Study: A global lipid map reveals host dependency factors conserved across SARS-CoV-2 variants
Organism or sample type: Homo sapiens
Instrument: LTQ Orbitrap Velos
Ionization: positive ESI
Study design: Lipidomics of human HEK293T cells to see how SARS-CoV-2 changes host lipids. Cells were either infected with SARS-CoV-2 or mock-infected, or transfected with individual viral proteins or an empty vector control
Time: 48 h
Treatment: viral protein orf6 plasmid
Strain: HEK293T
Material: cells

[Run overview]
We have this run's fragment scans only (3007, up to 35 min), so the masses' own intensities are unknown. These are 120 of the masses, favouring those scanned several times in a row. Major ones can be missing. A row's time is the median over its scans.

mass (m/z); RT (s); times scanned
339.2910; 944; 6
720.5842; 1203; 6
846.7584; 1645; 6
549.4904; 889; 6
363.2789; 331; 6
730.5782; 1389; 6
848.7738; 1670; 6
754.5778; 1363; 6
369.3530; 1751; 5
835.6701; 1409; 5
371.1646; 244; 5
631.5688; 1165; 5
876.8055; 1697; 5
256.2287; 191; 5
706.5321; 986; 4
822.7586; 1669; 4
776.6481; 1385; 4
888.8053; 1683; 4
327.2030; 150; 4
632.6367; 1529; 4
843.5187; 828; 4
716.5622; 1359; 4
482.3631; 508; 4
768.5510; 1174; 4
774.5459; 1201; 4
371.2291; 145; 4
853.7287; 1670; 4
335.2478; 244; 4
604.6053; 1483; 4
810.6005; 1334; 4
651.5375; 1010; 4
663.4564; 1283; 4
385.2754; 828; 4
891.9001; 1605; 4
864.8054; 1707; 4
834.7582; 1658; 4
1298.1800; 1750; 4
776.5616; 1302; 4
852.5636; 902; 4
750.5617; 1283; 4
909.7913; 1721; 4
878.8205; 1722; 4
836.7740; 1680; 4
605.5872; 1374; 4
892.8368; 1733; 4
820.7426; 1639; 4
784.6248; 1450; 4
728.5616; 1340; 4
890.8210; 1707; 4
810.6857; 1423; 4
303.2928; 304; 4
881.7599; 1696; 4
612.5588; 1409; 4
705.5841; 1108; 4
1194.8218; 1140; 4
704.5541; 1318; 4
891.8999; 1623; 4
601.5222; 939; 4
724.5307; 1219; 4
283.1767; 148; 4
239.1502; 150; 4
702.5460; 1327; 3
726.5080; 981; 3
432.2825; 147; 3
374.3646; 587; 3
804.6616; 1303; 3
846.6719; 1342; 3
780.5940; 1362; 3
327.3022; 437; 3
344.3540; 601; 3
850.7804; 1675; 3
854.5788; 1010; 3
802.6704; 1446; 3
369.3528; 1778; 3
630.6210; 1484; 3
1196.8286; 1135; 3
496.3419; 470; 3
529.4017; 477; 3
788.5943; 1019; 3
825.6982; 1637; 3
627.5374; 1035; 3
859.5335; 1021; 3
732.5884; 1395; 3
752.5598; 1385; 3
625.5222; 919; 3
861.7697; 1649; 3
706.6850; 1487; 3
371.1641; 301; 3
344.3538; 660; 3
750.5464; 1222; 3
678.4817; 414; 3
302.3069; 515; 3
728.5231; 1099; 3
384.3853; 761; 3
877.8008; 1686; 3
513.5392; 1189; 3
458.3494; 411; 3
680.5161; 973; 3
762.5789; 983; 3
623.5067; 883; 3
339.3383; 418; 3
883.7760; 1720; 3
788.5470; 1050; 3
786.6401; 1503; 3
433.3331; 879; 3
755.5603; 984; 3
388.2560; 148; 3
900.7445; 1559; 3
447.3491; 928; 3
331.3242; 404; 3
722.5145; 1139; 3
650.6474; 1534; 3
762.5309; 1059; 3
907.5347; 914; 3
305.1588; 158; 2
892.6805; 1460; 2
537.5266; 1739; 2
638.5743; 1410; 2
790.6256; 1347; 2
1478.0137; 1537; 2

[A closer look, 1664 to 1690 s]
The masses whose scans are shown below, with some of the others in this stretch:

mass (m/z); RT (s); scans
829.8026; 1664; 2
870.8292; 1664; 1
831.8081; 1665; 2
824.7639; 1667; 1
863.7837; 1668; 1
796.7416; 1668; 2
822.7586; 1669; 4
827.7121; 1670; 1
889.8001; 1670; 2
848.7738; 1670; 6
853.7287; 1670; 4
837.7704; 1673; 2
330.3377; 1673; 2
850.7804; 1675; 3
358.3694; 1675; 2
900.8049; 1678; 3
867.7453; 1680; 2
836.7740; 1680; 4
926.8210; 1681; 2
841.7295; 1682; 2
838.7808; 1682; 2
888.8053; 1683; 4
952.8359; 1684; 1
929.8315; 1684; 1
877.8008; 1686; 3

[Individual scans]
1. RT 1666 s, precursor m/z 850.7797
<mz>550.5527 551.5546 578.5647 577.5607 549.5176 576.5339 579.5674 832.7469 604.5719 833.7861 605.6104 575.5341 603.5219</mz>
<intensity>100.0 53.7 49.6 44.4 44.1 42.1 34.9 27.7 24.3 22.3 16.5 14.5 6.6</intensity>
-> Tentative composition C53H102NO6+. The selected precursor is its M+2 isotope peak.

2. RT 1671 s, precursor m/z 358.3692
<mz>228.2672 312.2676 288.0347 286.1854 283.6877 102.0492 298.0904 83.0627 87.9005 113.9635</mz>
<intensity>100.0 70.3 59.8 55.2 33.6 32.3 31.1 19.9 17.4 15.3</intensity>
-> Tentative composition C22H48NO2+.

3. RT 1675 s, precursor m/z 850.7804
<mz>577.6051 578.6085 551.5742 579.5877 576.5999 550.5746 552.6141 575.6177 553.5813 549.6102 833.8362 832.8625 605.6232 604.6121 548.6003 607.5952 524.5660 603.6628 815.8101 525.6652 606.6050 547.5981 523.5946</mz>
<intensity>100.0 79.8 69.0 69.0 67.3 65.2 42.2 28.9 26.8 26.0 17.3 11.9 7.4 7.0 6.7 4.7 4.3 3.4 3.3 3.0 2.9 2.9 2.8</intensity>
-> Tentative composition C53H102NO6+. The selected precursor is its M+2 isotope peak.

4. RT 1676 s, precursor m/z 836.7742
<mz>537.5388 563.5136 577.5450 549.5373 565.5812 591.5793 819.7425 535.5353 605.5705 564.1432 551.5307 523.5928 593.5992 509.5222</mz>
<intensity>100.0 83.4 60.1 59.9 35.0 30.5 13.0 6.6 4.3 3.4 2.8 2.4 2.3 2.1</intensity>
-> Tentative composition C52H102NO6+.

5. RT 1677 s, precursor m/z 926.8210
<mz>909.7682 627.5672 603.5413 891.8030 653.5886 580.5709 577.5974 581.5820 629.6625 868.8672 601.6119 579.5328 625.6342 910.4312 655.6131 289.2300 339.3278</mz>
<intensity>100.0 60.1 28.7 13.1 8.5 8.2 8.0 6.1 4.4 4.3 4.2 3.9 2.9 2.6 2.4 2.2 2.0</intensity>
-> Composition C59H108NO6+; not identified further. This scan alone may not settle the call.

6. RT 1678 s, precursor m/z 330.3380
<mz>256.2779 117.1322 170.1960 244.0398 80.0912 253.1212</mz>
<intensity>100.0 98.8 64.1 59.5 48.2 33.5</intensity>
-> Composition C20H44NO2+; not identified further. Much of the strong signal is not assigned to this ion.

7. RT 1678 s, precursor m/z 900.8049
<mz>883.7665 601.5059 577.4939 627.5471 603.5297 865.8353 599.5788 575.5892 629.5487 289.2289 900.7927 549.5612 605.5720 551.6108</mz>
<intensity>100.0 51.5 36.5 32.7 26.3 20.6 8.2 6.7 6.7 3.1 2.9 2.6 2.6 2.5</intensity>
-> Composition C57H106NO6+; not identified further.

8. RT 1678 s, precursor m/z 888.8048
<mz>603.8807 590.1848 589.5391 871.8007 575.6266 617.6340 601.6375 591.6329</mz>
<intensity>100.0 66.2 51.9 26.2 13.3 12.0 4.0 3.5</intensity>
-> Tentative composition C56H106NO6+. Much of the strong signal is not assigned to this ion.

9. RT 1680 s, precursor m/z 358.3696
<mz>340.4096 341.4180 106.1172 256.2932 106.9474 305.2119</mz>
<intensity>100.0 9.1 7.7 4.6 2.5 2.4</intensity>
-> Tentative composition C22H48NO2+.

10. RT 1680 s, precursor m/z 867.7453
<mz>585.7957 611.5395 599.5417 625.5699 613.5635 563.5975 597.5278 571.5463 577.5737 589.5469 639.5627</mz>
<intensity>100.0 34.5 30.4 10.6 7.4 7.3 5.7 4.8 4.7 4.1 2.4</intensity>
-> Composition C54H100NaO6+; not identified further. This scan alone may not settle the call.

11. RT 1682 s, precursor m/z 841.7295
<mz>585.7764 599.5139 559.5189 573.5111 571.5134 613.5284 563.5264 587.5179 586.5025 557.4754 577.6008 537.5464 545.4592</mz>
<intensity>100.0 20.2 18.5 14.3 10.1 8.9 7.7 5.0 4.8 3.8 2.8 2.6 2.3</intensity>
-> Composition C52H98NaO6+; not identified further. This scan alone may not settle the call. Much of the strong signal is not assigned to this ion.

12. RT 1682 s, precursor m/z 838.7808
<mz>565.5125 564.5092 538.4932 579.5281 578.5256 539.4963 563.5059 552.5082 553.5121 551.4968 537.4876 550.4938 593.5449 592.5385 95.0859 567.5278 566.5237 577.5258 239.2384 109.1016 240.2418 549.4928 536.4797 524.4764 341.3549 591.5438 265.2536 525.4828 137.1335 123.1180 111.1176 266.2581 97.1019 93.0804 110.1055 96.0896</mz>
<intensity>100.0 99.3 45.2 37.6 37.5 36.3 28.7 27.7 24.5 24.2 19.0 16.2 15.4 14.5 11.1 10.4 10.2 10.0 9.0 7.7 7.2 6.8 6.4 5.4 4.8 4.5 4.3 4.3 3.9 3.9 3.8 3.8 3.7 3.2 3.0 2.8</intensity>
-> Tentative composition C52H102NO6+. The selected precursor is its M+2 isotope peak.

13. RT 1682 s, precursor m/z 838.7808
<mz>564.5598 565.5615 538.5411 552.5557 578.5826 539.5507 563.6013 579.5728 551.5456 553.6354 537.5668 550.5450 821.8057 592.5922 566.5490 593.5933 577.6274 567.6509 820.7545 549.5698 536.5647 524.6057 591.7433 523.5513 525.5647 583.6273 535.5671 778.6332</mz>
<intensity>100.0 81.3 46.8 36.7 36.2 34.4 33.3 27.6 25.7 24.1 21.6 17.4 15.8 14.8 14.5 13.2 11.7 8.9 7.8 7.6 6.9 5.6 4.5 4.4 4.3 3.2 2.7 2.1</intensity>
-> Tentative composition C52H102NO6+. The selected precursor is its M+2 isotope peak.

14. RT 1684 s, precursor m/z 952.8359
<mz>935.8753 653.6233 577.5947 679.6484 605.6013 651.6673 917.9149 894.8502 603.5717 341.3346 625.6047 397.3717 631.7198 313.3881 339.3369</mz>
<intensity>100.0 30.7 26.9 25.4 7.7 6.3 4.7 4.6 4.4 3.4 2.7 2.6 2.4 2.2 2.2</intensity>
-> Composition C61H110NO6+; not identified further. This scan alone may not settle the call. Much of the strong signal is not assigned to this ion.

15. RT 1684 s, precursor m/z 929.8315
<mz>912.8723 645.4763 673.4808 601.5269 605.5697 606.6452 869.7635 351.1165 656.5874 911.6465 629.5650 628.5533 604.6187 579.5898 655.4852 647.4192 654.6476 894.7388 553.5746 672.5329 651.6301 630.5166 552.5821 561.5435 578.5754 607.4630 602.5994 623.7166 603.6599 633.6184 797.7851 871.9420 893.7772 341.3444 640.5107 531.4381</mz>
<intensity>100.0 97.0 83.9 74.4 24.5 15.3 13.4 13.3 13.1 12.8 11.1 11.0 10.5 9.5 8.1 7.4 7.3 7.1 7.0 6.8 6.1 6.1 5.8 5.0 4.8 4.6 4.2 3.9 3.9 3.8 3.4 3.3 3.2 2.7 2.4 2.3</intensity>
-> Tentative composition C58H109N2O6+. This ion alone may not settle the call.

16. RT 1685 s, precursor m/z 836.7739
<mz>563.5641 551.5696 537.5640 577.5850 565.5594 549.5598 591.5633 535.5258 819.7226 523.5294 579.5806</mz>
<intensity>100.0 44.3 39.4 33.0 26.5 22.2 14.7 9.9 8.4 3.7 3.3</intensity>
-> Tentative composition C52H102NO6+. This scan alone may not settle the call.

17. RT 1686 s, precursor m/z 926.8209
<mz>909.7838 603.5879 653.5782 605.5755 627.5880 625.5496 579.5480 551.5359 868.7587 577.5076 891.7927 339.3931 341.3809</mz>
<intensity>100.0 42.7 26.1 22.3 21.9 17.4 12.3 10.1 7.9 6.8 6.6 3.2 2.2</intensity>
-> Composition C59H108NO6+; not identified further.

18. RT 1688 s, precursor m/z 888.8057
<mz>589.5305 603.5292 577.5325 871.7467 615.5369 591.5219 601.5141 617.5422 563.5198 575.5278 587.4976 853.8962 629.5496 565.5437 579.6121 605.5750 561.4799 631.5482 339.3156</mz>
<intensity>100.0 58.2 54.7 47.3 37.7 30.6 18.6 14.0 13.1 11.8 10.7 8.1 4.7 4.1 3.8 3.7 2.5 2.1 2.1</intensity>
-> Composition C56H106NO6+; not identified further.

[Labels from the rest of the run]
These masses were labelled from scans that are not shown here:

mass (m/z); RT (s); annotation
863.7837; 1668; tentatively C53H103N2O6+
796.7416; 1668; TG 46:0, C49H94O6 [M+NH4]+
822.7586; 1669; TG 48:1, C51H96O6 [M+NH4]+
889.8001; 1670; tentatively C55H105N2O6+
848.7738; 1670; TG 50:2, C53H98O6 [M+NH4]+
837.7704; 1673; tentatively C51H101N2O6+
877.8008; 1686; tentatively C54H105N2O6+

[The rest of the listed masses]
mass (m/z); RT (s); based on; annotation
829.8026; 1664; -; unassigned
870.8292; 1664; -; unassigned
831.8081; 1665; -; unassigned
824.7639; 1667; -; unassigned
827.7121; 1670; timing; probably [M+Na]+ of the molecule that gives 822.7586 (TG 48:1)
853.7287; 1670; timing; probably [M+Na]+ of the molecule that gives 848.7738 (TG 50:2)
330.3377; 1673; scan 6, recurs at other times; probably C20H44NO2+ (the spectrum may be mixed) (perhaps background, or a peak's tail)
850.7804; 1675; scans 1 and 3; perhaps an isotope peak of C53H102NO6+
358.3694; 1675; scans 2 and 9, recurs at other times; tentatively C22H48NO2+ (perhaps background, or a peak's tail)
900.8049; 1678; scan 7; probably C57H106NO6+
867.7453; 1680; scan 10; probably C54H100NaO6+
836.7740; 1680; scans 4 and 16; tentatively C52H102NO6+
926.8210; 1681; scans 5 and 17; probably C59H108NO6+
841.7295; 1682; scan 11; probably C52H98NaO6+ (the spectrum may be mixed)
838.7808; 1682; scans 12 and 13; perhaps an isotope peak of C52H102NO6+
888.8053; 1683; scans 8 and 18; tentatively C56H106NO6+ (the spectrum may be mixed)
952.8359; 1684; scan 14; probably C61H110NO6+ (the spectrum may be mixed)
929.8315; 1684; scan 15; tentatively C58H109N2O6+

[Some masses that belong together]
- At 1669 s, 2 masses probably come from one molecule, TG 48:1 (C51H96O6): 822.7586 [M+NH4]+ and 827.7121 [M+Na]+.
- At 1670 s, 2 masses probably come from one molecule, TG 50:2 (C53H98O6): 848.7738 [M+NH4]+ and 853.7287 [M+Na]+.